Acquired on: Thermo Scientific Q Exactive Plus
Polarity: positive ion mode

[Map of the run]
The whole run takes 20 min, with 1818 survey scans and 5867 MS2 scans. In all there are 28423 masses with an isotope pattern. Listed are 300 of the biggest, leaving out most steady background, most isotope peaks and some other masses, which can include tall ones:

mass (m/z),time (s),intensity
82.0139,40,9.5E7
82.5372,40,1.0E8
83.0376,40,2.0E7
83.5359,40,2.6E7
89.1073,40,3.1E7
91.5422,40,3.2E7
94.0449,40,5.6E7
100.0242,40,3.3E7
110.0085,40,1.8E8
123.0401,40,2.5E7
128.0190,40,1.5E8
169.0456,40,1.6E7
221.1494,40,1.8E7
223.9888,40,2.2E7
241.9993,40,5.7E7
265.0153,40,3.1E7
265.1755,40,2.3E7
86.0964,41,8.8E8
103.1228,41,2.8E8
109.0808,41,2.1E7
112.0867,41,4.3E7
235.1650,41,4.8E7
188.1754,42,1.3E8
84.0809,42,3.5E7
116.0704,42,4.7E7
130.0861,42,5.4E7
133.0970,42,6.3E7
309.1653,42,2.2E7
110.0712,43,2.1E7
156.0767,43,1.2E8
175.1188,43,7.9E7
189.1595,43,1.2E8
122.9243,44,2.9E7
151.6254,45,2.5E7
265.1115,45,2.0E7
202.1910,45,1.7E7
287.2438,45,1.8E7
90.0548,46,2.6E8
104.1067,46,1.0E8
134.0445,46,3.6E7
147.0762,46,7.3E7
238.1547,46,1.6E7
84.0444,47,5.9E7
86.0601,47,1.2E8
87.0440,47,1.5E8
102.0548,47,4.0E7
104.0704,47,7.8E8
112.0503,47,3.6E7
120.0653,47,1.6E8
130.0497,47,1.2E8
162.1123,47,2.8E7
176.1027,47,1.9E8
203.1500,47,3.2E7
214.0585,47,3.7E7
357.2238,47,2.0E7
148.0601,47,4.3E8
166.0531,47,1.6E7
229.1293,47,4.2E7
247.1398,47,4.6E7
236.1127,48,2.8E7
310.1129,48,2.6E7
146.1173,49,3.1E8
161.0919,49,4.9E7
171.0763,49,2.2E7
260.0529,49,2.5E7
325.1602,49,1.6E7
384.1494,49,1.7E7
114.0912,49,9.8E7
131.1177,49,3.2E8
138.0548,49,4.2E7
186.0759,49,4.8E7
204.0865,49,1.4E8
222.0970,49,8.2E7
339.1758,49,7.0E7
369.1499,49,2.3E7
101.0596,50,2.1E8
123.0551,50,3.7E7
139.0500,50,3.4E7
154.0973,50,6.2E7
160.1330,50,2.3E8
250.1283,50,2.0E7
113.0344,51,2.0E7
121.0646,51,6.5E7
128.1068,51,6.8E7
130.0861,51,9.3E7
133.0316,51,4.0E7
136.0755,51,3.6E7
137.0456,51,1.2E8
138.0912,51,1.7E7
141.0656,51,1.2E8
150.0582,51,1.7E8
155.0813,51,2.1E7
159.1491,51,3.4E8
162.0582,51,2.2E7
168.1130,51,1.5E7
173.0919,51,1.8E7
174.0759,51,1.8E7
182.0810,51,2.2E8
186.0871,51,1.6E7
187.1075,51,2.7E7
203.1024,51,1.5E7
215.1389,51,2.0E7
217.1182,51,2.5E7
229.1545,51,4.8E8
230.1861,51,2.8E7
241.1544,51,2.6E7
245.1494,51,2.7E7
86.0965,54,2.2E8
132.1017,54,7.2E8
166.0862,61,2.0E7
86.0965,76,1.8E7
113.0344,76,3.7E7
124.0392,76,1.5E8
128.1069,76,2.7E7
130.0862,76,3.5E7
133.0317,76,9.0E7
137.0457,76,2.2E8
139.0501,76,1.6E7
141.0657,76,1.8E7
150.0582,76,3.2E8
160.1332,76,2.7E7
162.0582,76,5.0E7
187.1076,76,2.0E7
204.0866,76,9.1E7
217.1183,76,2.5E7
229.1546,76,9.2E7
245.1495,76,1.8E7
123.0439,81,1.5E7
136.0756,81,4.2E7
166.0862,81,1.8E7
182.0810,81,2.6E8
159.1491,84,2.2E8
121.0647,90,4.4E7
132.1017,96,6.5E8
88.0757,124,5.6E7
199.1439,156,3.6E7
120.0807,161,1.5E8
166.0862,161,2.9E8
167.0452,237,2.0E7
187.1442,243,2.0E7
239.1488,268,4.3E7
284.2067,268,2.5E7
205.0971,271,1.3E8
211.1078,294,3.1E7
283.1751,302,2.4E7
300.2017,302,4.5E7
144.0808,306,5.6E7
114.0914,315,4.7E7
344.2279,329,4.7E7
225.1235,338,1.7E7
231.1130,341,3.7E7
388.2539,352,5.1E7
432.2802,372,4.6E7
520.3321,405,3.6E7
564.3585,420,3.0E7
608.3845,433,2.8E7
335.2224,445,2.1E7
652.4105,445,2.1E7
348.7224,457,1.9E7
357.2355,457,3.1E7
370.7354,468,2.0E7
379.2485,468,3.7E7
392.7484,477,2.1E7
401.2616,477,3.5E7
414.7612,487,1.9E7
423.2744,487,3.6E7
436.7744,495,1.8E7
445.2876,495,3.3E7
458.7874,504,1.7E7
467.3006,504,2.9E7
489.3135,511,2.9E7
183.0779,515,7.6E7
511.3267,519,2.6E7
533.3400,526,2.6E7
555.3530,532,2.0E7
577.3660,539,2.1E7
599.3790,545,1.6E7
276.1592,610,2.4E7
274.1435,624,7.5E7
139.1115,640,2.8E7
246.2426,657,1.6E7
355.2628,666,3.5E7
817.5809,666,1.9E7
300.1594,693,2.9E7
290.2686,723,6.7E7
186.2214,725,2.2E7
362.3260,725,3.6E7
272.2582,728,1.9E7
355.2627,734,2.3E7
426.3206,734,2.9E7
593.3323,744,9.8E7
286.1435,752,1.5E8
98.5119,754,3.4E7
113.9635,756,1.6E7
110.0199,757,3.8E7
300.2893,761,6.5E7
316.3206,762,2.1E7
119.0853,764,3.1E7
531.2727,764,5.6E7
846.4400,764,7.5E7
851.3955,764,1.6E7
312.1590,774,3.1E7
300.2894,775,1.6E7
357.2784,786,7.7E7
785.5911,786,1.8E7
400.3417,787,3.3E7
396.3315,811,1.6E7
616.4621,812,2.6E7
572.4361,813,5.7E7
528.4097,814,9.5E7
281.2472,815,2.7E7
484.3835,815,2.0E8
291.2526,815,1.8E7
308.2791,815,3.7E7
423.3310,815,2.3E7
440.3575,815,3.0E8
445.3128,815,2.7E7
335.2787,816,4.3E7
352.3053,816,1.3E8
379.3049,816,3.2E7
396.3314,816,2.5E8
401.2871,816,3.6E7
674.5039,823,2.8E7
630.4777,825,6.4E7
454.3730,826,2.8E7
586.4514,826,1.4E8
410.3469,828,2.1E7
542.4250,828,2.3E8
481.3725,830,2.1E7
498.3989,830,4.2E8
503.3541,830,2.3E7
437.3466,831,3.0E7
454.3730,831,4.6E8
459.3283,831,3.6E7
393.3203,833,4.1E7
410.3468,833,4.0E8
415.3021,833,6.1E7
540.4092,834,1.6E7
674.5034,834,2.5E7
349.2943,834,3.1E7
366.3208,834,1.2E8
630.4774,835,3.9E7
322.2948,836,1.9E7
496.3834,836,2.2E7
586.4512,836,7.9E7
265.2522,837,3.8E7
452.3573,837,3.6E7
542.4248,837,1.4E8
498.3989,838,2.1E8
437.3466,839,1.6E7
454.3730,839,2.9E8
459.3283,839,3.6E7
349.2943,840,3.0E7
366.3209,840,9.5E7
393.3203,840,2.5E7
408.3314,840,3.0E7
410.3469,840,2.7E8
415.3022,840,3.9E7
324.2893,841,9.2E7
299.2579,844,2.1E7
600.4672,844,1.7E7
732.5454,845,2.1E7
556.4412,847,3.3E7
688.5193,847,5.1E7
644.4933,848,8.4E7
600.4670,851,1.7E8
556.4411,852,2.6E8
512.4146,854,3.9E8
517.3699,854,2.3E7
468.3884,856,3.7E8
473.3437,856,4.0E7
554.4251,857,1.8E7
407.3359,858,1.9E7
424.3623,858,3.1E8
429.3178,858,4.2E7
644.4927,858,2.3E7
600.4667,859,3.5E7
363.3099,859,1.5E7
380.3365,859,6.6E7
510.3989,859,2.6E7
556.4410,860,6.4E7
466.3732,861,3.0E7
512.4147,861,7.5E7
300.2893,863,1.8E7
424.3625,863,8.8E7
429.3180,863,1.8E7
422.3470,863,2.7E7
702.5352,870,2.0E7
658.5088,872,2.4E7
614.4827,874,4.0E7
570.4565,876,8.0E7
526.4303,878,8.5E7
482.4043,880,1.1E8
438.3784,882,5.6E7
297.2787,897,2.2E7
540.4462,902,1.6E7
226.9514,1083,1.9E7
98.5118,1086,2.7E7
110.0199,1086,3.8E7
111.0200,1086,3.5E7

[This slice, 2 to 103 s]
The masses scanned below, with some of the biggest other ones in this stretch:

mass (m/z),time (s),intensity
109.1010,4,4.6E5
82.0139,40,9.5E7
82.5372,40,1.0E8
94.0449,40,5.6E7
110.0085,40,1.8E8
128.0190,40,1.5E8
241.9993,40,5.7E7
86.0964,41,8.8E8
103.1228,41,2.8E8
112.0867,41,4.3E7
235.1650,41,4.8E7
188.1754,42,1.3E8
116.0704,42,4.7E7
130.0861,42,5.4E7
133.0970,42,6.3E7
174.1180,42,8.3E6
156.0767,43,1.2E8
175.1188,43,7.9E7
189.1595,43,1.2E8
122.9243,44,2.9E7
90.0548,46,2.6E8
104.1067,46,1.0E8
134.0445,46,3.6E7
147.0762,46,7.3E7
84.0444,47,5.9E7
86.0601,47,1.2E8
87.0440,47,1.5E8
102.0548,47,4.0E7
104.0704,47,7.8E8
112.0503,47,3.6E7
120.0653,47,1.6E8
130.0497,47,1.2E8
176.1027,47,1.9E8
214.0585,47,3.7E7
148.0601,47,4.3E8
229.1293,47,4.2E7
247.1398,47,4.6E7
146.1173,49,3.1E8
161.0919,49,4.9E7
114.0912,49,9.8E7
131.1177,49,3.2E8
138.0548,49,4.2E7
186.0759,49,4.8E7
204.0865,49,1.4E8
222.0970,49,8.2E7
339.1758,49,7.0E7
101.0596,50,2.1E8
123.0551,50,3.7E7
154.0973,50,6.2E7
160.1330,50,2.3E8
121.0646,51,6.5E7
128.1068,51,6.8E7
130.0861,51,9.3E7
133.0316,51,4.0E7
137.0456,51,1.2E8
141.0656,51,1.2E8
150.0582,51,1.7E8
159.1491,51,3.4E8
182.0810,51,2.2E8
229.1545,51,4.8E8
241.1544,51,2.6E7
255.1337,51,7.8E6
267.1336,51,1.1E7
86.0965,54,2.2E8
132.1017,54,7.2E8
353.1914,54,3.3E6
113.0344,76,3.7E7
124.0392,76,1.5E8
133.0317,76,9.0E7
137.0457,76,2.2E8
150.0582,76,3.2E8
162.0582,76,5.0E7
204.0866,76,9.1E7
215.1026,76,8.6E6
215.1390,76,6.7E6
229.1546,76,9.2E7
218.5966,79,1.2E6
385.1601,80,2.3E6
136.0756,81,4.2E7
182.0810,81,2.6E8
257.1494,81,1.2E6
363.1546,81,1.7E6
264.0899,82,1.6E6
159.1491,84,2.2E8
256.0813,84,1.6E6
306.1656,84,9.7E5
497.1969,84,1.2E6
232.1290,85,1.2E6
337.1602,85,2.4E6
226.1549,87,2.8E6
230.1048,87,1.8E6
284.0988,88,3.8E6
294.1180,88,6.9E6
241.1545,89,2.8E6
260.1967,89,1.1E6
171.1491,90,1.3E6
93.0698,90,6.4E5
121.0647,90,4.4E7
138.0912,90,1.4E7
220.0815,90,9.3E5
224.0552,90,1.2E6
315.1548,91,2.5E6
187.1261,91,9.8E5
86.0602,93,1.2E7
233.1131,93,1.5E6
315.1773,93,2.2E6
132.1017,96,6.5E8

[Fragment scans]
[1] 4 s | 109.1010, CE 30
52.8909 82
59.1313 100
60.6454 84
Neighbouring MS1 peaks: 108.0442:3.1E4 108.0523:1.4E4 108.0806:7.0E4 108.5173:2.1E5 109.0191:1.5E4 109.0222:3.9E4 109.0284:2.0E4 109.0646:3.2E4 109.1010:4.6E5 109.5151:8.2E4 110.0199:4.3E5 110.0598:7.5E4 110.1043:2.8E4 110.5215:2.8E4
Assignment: Ion formula probably C8H13+. This ion alone may not settle the call. Much of the strong signal is not assigned to this ion.

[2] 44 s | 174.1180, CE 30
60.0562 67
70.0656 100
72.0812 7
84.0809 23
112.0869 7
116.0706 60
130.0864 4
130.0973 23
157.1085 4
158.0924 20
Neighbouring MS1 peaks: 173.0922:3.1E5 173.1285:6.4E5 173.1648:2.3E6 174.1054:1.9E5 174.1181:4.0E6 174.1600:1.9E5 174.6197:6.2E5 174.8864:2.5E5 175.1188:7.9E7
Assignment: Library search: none. No confident formula.

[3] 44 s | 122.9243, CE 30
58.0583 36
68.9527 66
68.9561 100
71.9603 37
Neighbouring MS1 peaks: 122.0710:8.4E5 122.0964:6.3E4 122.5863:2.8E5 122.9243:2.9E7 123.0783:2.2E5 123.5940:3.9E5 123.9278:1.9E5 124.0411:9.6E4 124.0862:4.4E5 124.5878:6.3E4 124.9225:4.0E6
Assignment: Likely inorganic or metal-containing ion.

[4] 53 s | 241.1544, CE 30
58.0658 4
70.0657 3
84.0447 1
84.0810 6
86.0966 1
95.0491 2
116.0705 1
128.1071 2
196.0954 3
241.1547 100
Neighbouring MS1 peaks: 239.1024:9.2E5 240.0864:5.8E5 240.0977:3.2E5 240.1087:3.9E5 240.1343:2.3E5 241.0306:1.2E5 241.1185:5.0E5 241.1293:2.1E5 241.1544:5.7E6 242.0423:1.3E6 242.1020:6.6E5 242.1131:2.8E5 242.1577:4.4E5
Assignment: Ion formula probably C12H21N2O3+.
Annotated peaks: 58.0658: C3H8N+ | 70.0657: C4H8N+ | 84.0447: C4H6NO+ | 84.0810: C5H10N+ | 86.0966: C5H12N+ | 95.0491: C6H7O+ | 116.0705: C5H10NO2+ | 128.1071: C7H14NO+ | 241.1547: precursor
Ranked candidates: N,N-dimethyl-prolyl-proline, C[N+]1(C)CCCC1C(=O)N1CCCC1C(=O)O as [M]+ 0.21 | CN1CCCC(C(=O)N2CCCC2C(=O)O)C1 as [M+H]+ 0.06 | none of these 0.73

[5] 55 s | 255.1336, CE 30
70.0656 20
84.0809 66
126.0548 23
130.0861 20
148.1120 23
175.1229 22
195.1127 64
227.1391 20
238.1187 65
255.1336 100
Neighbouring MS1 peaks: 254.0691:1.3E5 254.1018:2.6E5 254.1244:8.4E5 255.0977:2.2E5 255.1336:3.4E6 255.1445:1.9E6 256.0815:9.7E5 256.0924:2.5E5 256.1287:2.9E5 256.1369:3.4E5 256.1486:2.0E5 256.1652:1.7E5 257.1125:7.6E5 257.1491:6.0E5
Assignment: Ion C12H19N2O4+, likely [M+H]+ of C12H18N2O4; structure open.
Annotated peaks: 70.0656: C4H8N+ | 84.0809: C5H10N+ | 126.0548: C6H8NO2+ | 130.0861: C6H12NO2+ | 148.1120: C10H14N+ | 175.1229: C11H15N2+ loss of CH4O4 | 195.1127: C10H15N2O2+ loss of C2H4O2 | 227.1391: C11H19N2O3+ loss of CO | 255.1336: precursor
Ranked candidates for C12H18N2O4 [M+H]+: O=C(O)CCCCC1NC(=O)C2CCCN2C1=O (in silico) 0.12 | none of these 0.88

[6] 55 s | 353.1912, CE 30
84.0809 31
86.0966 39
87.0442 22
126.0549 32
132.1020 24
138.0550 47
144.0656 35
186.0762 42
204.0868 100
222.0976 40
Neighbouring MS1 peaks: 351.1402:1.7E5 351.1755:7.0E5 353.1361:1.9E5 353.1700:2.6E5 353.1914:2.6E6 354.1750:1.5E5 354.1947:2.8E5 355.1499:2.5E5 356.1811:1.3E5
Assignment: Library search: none. No confident formula. Low-mass fragments fit 144.0656 C6H10NO3+, 138.0550 C7H8NO2+, 132.1020 C6H14NO2+, 126.0549 C6H8NO2+, 87.0442 C4H7O2+, 86.0966 C5H12N+, 84.0809 C5H10N+. Commonly read as 86.0966 (leucine or isoleucine immonium), 84.0809 (lysine or pipecolate immonium), though other structures fit.

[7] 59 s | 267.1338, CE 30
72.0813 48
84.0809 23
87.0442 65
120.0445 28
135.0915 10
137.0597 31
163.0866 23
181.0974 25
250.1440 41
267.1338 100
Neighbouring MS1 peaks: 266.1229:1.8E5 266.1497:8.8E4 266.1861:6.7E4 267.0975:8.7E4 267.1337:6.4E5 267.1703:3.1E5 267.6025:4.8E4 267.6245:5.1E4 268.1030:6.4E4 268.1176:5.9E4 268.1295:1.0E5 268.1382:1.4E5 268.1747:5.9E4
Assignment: Ion formula probably C13H19N2O4+. This spectrum alone may not be enough to confirm it.
Annotated peaks: 72.0813: C4H10N+ | 84.0809: C5H10N+ | 87.0442: C4H7O2+ | 120.0445: C7H6NO+ | 135.0915: C8H11N2+ | 137.0597: C8H9O2+ | 163.0866: C9H11N2O+ | 181.0974: C9H13N2O2+ loss of C4H6O2 | 267.1338: precursor

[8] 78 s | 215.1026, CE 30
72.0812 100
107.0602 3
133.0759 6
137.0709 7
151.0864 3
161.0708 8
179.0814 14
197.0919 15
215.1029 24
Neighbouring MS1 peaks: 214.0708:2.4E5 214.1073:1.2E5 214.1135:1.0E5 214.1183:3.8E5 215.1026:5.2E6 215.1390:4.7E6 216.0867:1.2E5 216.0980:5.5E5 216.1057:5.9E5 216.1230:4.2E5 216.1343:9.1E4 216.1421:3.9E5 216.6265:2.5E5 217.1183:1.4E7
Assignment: Ion C9H15N2O4+, likely [M+H]+ of C9H14N2O4; structure open.
Annotated peaks: 72.0812: C4H10N+ | 133.0759: C8H9N2+ | 137.0709: C7H9N2O+ loss of C2H6O3 | 161.0708: C9H9N2O+ loss of 3 H2O | 179.0814: C9H11N2O2+ loss of 2 H2O | 197.0919: C9H13N2O3+ loss of H2O | 215.1029: precursor

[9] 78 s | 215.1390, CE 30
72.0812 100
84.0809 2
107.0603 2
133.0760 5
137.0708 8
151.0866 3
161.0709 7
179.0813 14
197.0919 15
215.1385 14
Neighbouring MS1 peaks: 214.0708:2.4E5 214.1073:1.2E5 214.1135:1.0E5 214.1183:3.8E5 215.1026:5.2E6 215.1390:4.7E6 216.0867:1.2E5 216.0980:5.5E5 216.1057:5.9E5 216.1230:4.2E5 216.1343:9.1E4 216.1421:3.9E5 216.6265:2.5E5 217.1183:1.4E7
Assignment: Ion C10H19N2O3+, likely [M+H]+ of C10H18N2O3; structure open. Class: Carboxylic acids and derivatives.
Annotated peaks: 72.0812: C4H10N+ | 133.0760: C8H9N2+ | 137.0708: C7H9N2O+ | 215.1385: precursor
Ranked candidates for C10H18N2O3 [M+H]+: 1-[2-(propylamino)acetyl]pyrrolidine-2-carboxylic acid, CCCNCC(=O)N1CCCC1C(=O)O 0.07 | Valylproline, CC(C)C(N)C(=O)N1CCCC1C(=O)O 0.05 | 1-[2-(propan-2-ylamino)acetyl]pyrrolidine-2-carboxylic acid, CC(C)NCC(=O)N1CCCC1C(=O)O 0.04 | none of these 0.84

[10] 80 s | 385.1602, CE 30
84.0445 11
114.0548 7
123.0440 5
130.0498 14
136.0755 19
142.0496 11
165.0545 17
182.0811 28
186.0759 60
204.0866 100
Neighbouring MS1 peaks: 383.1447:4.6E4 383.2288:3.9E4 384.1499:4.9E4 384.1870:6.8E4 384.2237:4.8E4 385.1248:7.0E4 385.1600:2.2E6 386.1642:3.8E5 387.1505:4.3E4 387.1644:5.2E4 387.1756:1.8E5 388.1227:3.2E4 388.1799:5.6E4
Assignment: Ion C17H25N2O8+, likely [M+H]+ of C17H24N2O8; structure open.
Annotated peaks: 84.0445: C4H6NO+ | 114.0548: C5H8NO2+ | 123.0440: C7H7O2+ | 130.0498: C5H8NO3+ | 136.0755: C8H10NO+ | 142.0496: C6H8NO3+ | 165.0545: C9H9O3+ | 182.0811: C9H12NO3+ | 186.0759: C8H12NO4+ | 204.0866: C8H14NO5+
Ranked candidates for C17H24N2O8 [M+H]+: O=C(CCC(NCC(O)CO)C(=O)O)NC(Cc1ccc(O)cc1)C(=O)O (in silico) 0.22 | none of these 0.78

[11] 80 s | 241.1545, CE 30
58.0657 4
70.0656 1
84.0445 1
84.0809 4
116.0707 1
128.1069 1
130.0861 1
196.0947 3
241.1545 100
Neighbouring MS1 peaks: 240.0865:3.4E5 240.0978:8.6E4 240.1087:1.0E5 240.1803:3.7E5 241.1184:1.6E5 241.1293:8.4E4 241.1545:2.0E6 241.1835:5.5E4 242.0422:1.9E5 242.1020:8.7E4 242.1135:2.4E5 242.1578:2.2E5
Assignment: Ion formula C12H21N2O3+; adduct and structure open. Class: Carboxylic acids and derivatives.
Annotated peaks: 58.0657: C3H8N+ | 70.0656: C4H8N+ | 84.0445: C4H6NO+ | 84.0809: C5H10N+ | 116.0707: C5H10NO2+ | 128.1069: C7H14NO+ | 130.0861: C6H12NO2+ | 241.1545: precursor

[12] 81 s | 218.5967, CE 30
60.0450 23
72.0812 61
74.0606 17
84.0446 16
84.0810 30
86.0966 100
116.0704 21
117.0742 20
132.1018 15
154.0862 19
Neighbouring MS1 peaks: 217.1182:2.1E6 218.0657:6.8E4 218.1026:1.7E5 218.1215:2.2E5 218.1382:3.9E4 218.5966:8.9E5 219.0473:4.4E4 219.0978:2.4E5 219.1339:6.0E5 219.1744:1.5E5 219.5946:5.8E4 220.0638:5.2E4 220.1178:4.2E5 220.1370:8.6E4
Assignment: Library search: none. No confident formula. The spectrum may be mixed.

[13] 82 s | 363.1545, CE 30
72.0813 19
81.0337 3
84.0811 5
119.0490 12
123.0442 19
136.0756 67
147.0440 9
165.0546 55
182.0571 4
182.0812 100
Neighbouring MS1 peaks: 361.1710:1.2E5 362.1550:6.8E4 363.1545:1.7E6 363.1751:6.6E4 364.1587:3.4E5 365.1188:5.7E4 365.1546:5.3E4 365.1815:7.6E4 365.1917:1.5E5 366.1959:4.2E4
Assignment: Ion formula C18H23N2O6+; adduct and structure open. Class: Carboxylic acids and derivatives.
Annotated peaks: 72.0813: C4H10N+ | 84.0811: C5H10N+ | 119.0490: C8H7O+ | 123.0442: C7H7O2+ | 136.0756: C8H10NO+ | 147.0440: C9H7O2+ | 165.0546: C9H9O3+ | 182.0812: C9H12NO3+

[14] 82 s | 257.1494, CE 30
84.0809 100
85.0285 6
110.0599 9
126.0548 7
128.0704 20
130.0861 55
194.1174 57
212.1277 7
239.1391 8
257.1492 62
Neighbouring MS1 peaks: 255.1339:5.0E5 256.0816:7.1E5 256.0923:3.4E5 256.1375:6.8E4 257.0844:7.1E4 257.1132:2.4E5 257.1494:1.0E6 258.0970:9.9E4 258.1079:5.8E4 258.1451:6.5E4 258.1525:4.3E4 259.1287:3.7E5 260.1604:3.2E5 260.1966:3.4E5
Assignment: Ion C12H21N2O4+, likely [M+H]+ of C12H20N2O4; structure open.
Annotated peaks: 84.0809: C5H10N+ | 85.0285: C4H5O2+ | 110.0599: C6H8NO+ | 126.0548: C6H8NO2+ | 128.0704: C6H10NO2+ | 130.0861: C6H12NO2+ | 194.1174: C11H16NO2+ loss of CH5NO2 | 212.1277: C11H18NO3+ loss of CH3NO | 239.1391: C12H19N2O3+ loss of H2O | 257.1492: precursor

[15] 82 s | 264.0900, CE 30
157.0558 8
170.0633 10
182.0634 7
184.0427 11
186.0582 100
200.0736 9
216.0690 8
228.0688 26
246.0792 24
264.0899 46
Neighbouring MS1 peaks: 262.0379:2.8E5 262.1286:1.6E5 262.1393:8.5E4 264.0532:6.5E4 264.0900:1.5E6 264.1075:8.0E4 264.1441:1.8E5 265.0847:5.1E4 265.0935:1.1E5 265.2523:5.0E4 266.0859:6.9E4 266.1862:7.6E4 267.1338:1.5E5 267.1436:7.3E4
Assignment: Ion C10H18NO5S+, likely [M+H]+ of C10H17NO5S; structure open.
Annotated peaks: 170.0633: C8H12NOS+ loss of C2H6O4 | 182.0634: C9H12NOS+ | 184.0427: C8H10NO2S+ | 186.0582: C8H12NO2S+ loss of C2H6O3 | 200.0736: C9H14NO2S+ loss of CH2O2 + H2O | 216.0690: C9H14NO3S+ loss of CH4O2 | 228.0688: C10H14NO3S+ loss of 2 H2O | 246.0792: C10H16NO4S+ loss of H2O | 264.0899: precursor

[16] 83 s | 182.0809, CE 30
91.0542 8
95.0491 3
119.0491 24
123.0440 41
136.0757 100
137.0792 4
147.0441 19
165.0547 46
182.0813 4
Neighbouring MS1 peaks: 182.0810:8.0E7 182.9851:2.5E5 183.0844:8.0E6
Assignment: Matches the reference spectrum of Tyrosine. Formula C9H11NO3, ion [M+H]+, structure NC(Cc1ccc(O)cc1)C(=O)O.
Annotated peaks: 91.0542: C7H7+ loss of C2H5NO3 | 95.0491: C6H7O+ loss of C3H5NO2 | 119.0491: C8H7O+ loss of CH5NO2 | 123.0440: C7H7O2+ loss of C2H5NO | 136.0757: C8H10NO+ loss of CH2O2 | 147.0441: C9H7O2+ loss of H2O + NH3 | 165.0547: C9H9O3+ loss of NH3 | 182.0813: precursor

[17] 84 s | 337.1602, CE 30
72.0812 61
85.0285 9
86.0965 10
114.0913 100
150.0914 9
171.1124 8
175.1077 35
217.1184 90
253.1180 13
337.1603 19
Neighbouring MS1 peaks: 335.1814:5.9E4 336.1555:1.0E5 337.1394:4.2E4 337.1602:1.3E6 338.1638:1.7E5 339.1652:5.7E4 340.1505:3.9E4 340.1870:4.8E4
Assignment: Ion C13H25N2O8+, likely [M+H]+ of C13H24N2O8; structure open. Class: Carboxylic acids and derivatives.
Annotated peaks: 72.0812: C4H10N+ | 85.0285: C4H5O2+ | 86.0965: C5H12N+ | 114.0913: C6H12NO+ | 150.0914: C9H12NO+ | 171.1124: C8H15N2O2+ | 175.1077: C7H15N2O3+ | 217.1184: C9H17N2O4+ | 253.1180: C12H17N2O4+ | 337.1603: precursor
Ranked candidates for C13H24N2O8 [M+H]+: CC(C)C(NC1OC(CO)C(O)C(O)C1O)C(=O)NCC(=O)O (in silico) 0.12 | none of these 0.88

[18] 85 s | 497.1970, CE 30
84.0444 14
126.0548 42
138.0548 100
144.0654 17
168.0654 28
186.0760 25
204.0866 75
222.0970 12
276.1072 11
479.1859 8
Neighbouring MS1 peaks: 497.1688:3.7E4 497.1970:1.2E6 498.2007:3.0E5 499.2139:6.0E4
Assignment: Level 2: (NAG)(NAM)-None | C19H32N2O13 | [M+H]+ | CC(=O)NC1C(OC2C(CO)OC(O)C(NC(C)=O)C2OC(C)C(=O)O)OC(CO)C(O)C1O.
Annotated peaks: 84.0444: C4H6NO+ | 126.0548: C6H8NO2+ | 138.0548: C7H8NO2+ | 144.0654: C6H10NO3+ | 168.0654: C8H10NO3+ | 186.0760: C8H12NO4+ | 204.0866: C8H14NO5+ HexNAc oxonium | 276.1072: C11H18NO7+ (*C1C(CO)OC(O)C(NC(C)=O)C1OC(C)C(=O)O)

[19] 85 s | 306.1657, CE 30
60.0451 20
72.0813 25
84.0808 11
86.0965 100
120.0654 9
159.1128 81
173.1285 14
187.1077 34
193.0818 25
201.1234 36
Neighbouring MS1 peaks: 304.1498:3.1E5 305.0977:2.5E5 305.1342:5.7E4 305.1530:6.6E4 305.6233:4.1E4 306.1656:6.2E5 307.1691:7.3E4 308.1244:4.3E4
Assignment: Ion C12H24N3O6+, likely [M+H]+ of C12H23N3O6; structure open.
Annotated peaks: 60.0451: C2H6NO+ | 72.0813: C4H10N+ | 84.0808: C5H10N+ | 86.0965: C5H12N+ | 120.0654: C4H10NO3+ | 159.1128: C7H15N2O2+ | 173.1285: C8H17N2O2+ | 187.1077: C8H15N2O3+ | 193.0818: C6H13N2O5+ | 201.1234: C9H17N2O3+
Ranked candidates for C12H23N3O6 [M+H]+: Leu-Ser-Ser, CC(C)CC(N)C(=O)NC(CO)C(=O)NC(CO)C(=O)O 0.39 | Ile-Ser-Ser, CCC(C)C(N)C(=O)NC(CO)C(=O)NC(CO)C(=O)O 0.08 | none of these 0.53

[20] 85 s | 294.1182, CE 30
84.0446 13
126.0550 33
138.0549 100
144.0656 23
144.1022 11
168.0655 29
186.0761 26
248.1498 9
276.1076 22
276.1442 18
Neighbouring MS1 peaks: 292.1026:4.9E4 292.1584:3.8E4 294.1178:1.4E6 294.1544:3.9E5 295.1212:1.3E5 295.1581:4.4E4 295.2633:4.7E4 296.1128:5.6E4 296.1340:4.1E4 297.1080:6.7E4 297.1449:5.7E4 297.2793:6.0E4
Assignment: [M+H]+ of N-Acetylmuramic Acid (C11H19NO8); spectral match. CC(=O)NC1C(O)OC(CO)C(O)C1OC(C)C(=O)O.
Annotated peaks: 84.0446: C4H6NO+ | 126.0550: C6H8NO2+ | 138.0549: C7H8NO2+ | 144.0656: C6H10NO3+ | 168.0655: C8H10NO3+ | 186.0761: C8H12NO4+ | 276.1076: C11H18NO7+ loss of H2O

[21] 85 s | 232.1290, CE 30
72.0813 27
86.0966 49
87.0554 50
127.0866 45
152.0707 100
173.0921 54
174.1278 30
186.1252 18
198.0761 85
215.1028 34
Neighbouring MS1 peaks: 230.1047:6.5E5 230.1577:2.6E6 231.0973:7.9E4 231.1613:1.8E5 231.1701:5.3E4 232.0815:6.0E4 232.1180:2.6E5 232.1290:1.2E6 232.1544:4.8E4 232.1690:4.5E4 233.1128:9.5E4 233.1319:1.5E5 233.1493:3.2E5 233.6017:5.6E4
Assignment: Ion C9H18N3O4+, likely [M+H]+ of C9H17N3O4; structure open.
Annotated peaks: 72.0813: C4H10N+ | 86.0966: C5H12N+ | 87.0554: C3H7N2O+ | 127.0866: C6H11N2O+ | 152.0707: C8H10NO2+ | 173.0921: C7H13N2O3+ loss of C2H5NO | 215.1028: C9H15N2O4+ loss of NH3
Ranked candidates for C9H17N3O4 [M+H]+: Asn-Val, CC(C)C(NC(=O)C(N)CC(N)=O)C(=O)O 0.32 | none of these 0.68

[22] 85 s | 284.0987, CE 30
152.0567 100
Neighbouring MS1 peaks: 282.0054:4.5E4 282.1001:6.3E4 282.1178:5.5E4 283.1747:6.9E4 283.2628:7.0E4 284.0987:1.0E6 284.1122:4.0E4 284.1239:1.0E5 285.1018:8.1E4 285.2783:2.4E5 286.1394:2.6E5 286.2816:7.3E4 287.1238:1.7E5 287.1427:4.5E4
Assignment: Ion formula C10H14N5O5+; adduct and structure open.
Annotated peaks: 152.0567: C5H6N5O+
Ranked candidates for C10H13N5O5 [M+H]+: Guanosine, Nc1nc2c(ncn2C2OC(CO)C(O)C2O)c(=O)[nH]1 0.34 | Crotonoside, Nc1nc(O)nc2c1ncn2C1OC(CO)C(O)C1O 0.04 | none of these 0.62

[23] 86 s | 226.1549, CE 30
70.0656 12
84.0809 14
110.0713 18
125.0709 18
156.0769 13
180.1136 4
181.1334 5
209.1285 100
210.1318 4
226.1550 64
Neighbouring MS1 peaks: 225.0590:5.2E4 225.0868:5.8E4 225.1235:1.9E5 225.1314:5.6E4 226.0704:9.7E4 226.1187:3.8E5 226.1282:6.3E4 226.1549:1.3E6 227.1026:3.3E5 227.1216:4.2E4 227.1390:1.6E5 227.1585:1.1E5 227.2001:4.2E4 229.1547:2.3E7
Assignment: Ion formula C11H20N3O2+; adduct and structure open.
Annotated peaks: 70.0656: C4H8N+ | 84.0809: C5H10N+ | 110.0713: C5H8N3+ | 125.0709: C6H9N2O+ | 156.0769: C6H10N3O2+ loss of C5H10 | 181.1334: C10H17N2O+ loss of CH3NO | 209.1285: C11H17N2O2+ loss of NH3 | 226.1550: precursor

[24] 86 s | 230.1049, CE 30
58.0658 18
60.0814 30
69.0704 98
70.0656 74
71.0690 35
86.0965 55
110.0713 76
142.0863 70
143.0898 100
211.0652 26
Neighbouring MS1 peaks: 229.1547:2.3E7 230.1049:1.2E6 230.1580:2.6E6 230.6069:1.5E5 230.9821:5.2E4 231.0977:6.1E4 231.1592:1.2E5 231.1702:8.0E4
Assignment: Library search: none. No confident formula. Low-mass fragments fit 110.0713 C5H8N3+, 86.0965 C5H12N+, 70.0656 C4H8N+, 69.0704 C5H9+, 60.0814 C3H10N+, 58.0658 C3H8N+. Commonly read as 110.0713 (histidine immonium), 86.0965 (leucine or isoleucine immonium), 70.0656 (proline immonium), though other structures fit. The spectrum may be mixed.

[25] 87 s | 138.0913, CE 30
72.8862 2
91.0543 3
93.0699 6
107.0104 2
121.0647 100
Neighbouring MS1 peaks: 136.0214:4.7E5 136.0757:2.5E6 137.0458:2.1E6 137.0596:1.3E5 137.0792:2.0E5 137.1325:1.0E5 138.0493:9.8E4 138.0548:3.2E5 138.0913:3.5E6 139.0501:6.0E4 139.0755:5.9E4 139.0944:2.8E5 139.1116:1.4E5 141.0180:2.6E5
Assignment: Ion formula C8H12NO+; adduct and structure open.
Annotated peaks: 93.0699: C7H9+ loss of CH3NO | 121.0647: C8H9O+ loss of NH3

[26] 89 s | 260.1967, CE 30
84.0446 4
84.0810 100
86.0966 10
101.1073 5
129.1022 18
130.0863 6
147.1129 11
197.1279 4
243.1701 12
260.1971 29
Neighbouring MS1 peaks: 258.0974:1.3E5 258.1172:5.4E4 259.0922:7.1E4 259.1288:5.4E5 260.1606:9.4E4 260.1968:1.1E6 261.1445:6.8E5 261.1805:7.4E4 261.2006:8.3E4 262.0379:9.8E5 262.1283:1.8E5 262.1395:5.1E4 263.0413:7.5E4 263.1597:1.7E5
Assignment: Neutral formula C12H25N3O3 ([M+H]+); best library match H-Lys-Leu-OH, SMILES CC(C)CC(NC(=O)C(N)CCCCN)C(=O)O. Could also be Lysyl-Isoleucine (CCC(C)C(NC(=O)C(N)CCCCN)C(=O)O).
Annotated peaks: 84.0810: C5H10N+ | 86.0966: C5H12N+ | 101.1073: C5H13N2+ | 129.1022: C6H13N2O+ | 130.0863: C6H12NO2+ | 147.1129: C6H15N2O2+ | 243.1701: C12H23N2O3+ loss of NH3 | 260.1971: precursor

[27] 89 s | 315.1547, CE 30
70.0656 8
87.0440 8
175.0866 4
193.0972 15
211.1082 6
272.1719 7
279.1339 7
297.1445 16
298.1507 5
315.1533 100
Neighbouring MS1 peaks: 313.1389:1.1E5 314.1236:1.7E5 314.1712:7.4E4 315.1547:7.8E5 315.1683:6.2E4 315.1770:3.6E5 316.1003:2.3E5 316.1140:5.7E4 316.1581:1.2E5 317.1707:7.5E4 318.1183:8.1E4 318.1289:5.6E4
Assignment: Ion formula probably C14H23N2O6+.
Annotated peaks: 70.0656: C4H8N+ | 87.0440: C4H7O2+ | 193.0972: C10H13N2O2+ | 211.1082: C10H15N2O3+ | 279.1339: C14H19N2O4+ loss of 2 H2O | 297.1445: C14H21N2O5+ loss of H2O | 315.1533: precursor

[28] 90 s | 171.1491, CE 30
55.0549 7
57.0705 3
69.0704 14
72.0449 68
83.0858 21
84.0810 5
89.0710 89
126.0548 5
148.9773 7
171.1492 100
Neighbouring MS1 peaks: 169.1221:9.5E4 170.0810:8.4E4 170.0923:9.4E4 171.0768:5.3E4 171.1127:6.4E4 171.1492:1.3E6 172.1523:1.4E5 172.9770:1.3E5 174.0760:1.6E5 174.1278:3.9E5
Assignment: Ion C9H19N2O+, likely [M+H]+ of C9H18N2O; structure open.
Annotated peaks: 55.0549: C4H7+ | 69.0704: C5H9+ | 72.0449: C3H6NO+ loss of C6H13N | 83.0858: C6H11+ loss of C3H8N2O | 84.0810: C5H10N+ loss of C4H9NO | 89.0710: C3H9N2O+ loss of C6H10 | 171.1492: precursor
Ranked candidates for C9H18N2O [M+H]+: 3-Cyclohexyl-1,1-dimethylurea, CN(C)C(=O)NC1CCCCC1 0.28 | none of these 0.72

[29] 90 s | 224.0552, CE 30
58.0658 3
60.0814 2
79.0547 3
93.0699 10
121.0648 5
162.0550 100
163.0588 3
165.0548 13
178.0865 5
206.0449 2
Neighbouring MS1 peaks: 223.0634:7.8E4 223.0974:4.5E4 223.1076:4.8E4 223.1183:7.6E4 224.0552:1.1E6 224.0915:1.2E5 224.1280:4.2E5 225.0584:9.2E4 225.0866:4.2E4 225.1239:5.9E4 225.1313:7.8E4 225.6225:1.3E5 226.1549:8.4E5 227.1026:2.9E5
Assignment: Ion C10H10NO5+, likely [M+H]+ of C10H9NO5; structure open.
Annotated peaks: 93.0699: C7H9+ | 121.0648: C8H9O+ | 162.0550: C9H8NO2+ loss of CH2O3 | 165.0548: C9H9O3+ loss of CHNO2
Ranked candidates for C10H9NO5 [M+H]+: 2,3-dihydro-3,5-dihydroxy-2-oxo-3-indoleacetic acid, O=C(O)CC1(O)C(=O)Nc2ccc(O)cc21 0.40 | CC1(OC(=O)O)CC2=CC(=O)C(=O)C=C2N1 0.05 | 4,6-dihydroxy-2-oxo-1,3-dihydroquinoline-4-carboxylic acid, O=C1CC(O)(C(=O)O)c2cc(O)ccc2N1 0.04 | none of these 0.51

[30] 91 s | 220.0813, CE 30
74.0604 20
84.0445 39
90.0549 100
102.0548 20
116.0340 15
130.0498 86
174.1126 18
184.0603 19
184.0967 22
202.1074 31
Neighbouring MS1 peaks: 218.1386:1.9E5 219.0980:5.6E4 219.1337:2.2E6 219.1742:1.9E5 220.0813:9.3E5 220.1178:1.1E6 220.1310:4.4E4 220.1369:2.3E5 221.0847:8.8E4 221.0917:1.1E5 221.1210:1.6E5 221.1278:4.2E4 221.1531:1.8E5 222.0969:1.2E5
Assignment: Ion C8H14NO6+, likely [M+H]+ of C8H13NO6; structure open.
Annotated peaks: 74.0604: C3H8NO+ | 84.0445: C4H6NO+ | 90.0549: C3H8NO2+ | 102.0548: C4H8NO2+ | 116.0340: C4H6NO3+ | 130.0498: C5H8NO3+ loss of C3H6O3 | 184.0603: C8H10NO4+ loss of 2 H2O

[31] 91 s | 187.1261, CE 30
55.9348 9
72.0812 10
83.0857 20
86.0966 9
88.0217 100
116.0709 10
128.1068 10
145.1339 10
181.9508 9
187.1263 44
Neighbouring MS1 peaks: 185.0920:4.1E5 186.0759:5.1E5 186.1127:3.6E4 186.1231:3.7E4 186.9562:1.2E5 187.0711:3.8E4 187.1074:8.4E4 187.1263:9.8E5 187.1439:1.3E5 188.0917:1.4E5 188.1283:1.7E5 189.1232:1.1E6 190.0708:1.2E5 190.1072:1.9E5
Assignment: [M+H]+ of C9H18N2S; a weak lead is 3-cyclohexyl-1,1-dimethylthiourea, CN(C)C(=S)NC1CCCCC1 or something close to it.
Annotated peaks: 72.0812: C4H10N+ | 83.0857: C6H11+ | 86.0966: C5H12N+ | 88.0217: C3H6NS+ loss of C6H13N | 187.1263: precursor
Ranked candidates for C9H18N2S [M+H]+: 3-cyclohexyl-1,1-dimethylthiourea, CN(C)C(=S)NC1CCCCC1 0.33 | none of these 0.67

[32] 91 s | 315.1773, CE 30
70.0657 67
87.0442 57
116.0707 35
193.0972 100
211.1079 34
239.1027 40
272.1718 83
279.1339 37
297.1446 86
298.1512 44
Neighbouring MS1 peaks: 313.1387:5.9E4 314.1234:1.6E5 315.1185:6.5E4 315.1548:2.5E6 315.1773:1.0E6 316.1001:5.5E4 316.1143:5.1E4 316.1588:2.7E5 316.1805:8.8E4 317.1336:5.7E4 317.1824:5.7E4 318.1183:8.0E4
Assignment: Ion formula probably C12H23N6O4+. The spectrum may be mixed.
Annotated peaks: 70.0657: C4H8N+ | 87.0442: C4H7O2+ | 116.0707: C5H10NO2+ | 193.0972: C10H13N2O2+ | 211.1079: C10H15N2O3+ | 272.1718: C11H22N5O3+ loss of HNCO | 298.1512: C12H20N5O4+ loss of NH3

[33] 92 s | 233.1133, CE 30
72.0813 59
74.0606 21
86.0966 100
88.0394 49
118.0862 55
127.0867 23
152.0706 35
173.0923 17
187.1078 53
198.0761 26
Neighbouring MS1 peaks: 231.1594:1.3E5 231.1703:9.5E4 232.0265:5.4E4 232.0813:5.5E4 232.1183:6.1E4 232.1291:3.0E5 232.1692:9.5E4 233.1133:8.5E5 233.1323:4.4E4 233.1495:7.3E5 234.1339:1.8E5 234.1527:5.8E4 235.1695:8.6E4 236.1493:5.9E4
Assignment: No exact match. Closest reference: aspartylleucine, CC(C)CC(NC(=O)C(N)CC(=O)O)C(=O)O ([M+H]+ 247.1288), shifted by -14.0157 (-CH2). (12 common, 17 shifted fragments) Formula C9H16N2O5, [M+H]+. Suggests one CH2 fewer (demethylated form or lower homolog). The formula is firmer than the structure.
Annotated peaks: 72.0813: C4H10N+ | 74.0606: C3H8NO+ | 86.0966: C5H12N+ | 88.0394: C3H6NO2+ | 118.0862: C5H12NO2+ | 127.0867: C6H11N2O+ | 152.0706: C8H10NO2+ | 173.0923: C7H13N2O3+ loss of C2H4O2 | 187.1078: C8H15N2O3+ loss of CH2O2 | 198.0761: C9H12NO4+ loss of H2O + NH3

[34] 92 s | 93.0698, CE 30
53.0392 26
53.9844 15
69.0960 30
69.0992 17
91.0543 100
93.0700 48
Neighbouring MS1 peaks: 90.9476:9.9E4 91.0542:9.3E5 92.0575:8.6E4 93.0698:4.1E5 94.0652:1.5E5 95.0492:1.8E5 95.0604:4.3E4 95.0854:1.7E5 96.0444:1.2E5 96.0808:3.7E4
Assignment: Ion formula C7H9+; adduct and structure open.

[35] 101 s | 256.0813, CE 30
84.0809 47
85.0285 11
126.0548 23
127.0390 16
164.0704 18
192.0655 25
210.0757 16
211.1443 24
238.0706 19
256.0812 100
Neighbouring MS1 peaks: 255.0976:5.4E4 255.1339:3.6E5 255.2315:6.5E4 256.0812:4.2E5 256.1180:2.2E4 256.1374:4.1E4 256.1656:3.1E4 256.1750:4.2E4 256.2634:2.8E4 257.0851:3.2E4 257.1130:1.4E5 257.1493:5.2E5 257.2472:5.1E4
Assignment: Ion C11H14NO6+, likely [M+H]+ of C11H13NO6; structure open. Class: Carboxylic acids and derivatives.
Annotated peaks: 84.0809: C5H10N+ | 85.0285: C4H5O2+ | 126.0548: C6H8NO2+ | 127.0390: C6H7O3+ | 164.0704: C9H10NO2+ loss of C2H4O4 | 192.0655: C10H10NO3+ loss of CH2O2 + H2O | 210.0757: C10H12NO4+ loss of CH2O2 | 238.0706: C11H12NO5+ loss of H2O | 256.0812: precursor

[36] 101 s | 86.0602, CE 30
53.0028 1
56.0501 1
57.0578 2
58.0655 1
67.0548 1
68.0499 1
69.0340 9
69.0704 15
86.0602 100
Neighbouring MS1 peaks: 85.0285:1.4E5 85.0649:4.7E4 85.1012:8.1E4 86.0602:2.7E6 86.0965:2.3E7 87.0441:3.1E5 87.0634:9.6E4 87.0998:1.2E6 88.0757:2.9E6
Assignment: Ion C4H8NO+, likely [M+H]+ of C4H7NO; structure open. The spectrum may be mixed.

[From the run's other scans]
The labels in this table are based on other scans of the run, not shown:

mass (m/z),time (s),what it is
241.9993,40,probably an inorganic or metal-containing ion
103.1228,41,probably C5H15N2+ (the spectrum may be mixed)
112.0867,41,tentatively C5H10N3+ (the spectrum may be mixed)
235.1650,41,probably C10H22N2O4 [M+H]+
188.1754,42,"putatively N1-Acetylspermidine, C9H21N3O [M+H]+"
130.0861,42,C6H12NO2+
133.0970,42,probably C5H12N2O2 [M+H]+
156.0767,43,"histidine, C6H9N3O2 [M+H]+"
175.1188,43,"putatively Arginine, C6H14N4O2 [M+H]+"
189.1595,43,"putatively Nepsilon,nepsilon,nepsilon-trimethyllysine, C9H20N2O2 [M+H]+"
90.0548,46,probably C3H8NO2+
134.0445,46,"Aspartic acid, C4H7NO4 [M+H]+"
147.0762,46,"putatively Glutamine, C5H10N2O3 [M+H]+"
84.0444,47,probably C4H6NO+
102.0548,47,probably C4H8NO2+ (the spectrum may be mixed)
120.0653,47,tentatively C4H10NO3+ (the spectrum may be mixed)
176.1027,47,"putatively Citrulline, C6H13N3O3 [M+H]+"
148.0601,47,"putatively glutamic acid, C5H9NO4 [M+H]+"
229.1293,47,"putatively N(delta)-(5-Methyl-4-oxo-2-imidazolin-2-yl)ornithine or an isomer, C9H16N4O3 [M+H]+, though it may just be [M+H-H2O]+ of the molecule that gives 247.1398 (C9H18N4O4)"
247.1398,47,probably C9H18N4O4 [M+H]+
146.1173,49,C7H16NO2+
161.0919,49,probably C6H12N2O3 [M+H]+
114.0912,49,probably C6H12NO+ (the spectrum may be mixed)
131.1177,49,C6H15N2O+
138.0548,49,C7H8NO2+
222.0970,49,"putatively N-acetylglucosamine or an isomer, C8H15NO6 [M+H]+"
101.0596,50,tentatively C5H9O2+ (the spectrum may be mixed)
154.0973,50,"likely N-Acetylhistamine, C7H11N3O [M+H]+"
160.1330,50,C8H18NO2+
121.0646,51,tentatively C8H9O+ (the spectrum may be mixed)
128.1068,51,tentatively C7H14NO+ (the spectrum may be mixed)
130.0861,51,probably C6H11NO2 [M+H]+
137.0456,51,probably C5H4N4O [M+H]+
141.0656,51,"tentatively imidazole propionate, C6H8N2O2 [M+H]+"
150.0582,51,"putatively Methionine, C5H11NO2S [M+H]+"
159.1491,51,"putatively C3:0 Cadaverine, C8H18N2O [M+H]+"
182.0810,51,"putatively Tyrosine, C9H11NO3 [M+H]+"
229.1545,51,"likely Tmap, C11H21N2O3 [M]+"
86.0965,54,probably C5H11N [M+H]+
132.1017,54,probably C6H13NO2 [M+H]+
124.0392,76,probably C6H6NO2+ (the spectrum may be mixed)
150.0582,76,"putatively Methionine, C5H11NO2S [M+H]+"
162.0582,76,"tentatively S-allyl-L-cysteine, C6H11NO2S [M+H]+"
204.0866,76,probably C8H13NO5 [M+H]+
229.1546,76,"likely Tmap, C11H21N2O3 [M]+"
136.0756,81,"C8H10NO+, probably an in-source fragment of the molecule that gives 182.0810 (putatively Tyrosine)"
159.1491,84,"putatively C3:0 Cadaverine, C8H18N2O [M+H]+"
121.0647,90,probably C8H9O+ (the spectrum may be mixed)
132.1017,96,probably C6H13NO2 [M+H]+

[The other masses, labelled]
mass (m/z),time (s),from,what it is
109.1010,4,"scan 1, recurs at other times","tentatively C8H13+ (the spectrum may be mixed) (perhaps background, or a peak's tail)"
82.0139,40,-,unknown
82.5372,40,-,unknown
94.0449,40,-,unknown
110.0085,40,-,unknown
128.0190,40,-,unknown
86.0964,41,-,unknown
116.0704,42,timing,probably [M+H-NH3]+ of the molecule that gives 133.0970 (C5H12N2O2)
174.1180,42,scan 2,unknown
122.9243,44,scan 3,probably an inorganic or metal-containing ion
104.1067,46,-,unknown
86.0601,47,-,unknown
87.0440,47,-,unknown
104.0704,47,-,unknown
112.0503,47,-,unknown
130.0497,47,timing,probably [M+H-NH3]+ of the molecule that gives 147.0762 (putatively Glutamine)
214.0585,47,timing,probably [M+K]+ of the molecule that gives 176.1027 (putatively Citrulline)
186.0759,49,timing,probably [M+H-2H2O]+ of the molecule that gives 222.0970 (putatively N-acetylglucosamine or an isomer)
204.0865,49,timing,probably [M+H-H2O]+ of the molecule that gives 222.0970 (putatively N-acetylglucosamine or an isomer)
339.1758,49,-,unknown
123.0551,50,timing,probably [M+H-H2O]+ of the molecule that gives 141.0656 (tentatively imidazole propionate)
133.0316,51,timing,probably [M+H-NH3]+ of the molecule that gives 150.0582 (putatively Methionine)
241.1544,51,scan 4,tentatively C12H21N2O3+
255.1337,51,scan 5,probably C12H18N2O4 [M+H]+
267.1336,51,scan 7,tentatively C13H19N2O4+
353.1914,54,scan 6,unknown
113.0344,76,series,"probably an ethoxylated polymer, in a series with steps of C2H4O"
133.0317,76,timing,probably [M+H-NH3]+ of the molecule that gives 150.0582 (putatively Methionine)
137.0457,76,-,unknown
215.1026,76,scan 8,probably C9H14N2O4 [M+H]+
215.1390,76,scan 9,probably C10H18N2O3 [M+H]+
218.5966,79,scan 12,unknown
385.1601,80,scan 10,probably C17H24N2O8 [M+H]+
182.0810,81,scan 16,"putatively Tyrosine, C9H11NO3 [M+H]+"
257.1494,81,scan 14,probably C12H20N2O4 [M+H]+
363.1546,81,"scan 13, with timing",probably [2M+H]+ of the molecule that gives 182.0810 (putatively Tyrosine)
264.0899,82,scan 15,probably C10H17NO5S [M+H]+
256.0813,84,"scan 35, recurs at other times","probably C11H13NO6 [M+H]+ (perhaps background, or a peak's tail)"
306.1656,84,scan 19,probably C12H23N3O6 [M+H]+
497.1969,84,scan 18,"putatively (NAG)(NAM)-None, C19H32N2O13 [M+H]+"
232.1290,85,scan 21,probably C9H17N3O4 [M+H]+
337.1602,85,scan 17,probably C13H24N2O8 [M+H]+
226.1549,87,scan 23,C11H20N3O2+
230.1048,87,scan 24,unknown
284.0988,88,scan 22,C10H14N5O5+
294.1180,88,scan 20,"putatively N-Acetylmuramic Acid, C11H19NO8 [M+H]+"
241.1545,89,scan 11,C12H21N2O3+
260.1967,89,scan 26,"putatively H-Lys-Leu-OH or an isomer, C12H25N3O3 [M+H]+"
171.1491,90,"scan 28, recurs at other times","probably C9H18N2O [M+H]+ (perhaps background, or a peak's tail)"
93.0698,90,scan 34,probably C7H9+
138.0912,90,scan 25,C8H12NO+
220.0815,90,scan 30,probably C8H13NO6 [M+H]+
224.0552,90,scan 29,probably C10H9NO5 [M+H]+
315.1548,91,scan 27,tentatively C14H23N2O6+
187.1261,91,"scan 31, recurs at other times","tentatively 3-cyclohexyl-1,1-dimethylthiourea or an isomer, C9H18N2S [M+H]+ (perhaps background, or a peak's tail)"
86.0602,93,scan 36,probably C4H7NO [M+H]+ (the spectrum may be mixed)
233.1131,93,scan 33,probably C9H16N2O5 [M+H]+
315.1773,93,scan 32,tentatively C12H23N6O4+ (the spectrum may be mixed)

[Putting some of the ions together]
- At 42 s, 2 masses probably come from one molecule, C5H12N2O2: 133.0970 [M+H]+ and 116.0704 [M+H-NH3]+.
- At 46 s, 2 masses probably come from one molecule, putatively Glutamine (C5H10N2O3): 147.0762 [M+H]+ and 130.0497 [M+H-NH3]+.
- At 47 s, 2 masses probably come from one molecule, putatively Citrulline (C6H13N3O3): 176.1027 [M+H]+ and 214.0585 [M+K]+.
- At 49 s, 3 masses probably come from one molecule, putatively N-acetylglucosamine or an isomer (C8H15NO6): 222.0970 [M+H]+, 204.0865 [M+H-H2O]+ and 186.0759 [M+H-2H2O]+.
- At 51 s, 2 masses probably come from one molecule, putatively Methionine (C5H11NO2S): 150.0582 [M+H]+ and 133.0316 [M+H-NH3]+.
- At 51 s, 2 masses probably come from one molecule, tentatively imidazole propionate (C6H8N2O2): 141.0656 [M+H]+ and 123.0551 [M+H-H2O]+.
- At 76 s, 2 masses probably come from one molecule, putatively Methionine (C5H11NO2S): 150.0582 [M+H]+ and 133.0317 [M+H-NH3]+.
- At 81 s, 3 masses probably come from one molecule, putatively Tyrosine (C9H11NO3): 182.0810 [M+H]+, 363.1546 [2M+H]+ and 136.0756 fragment.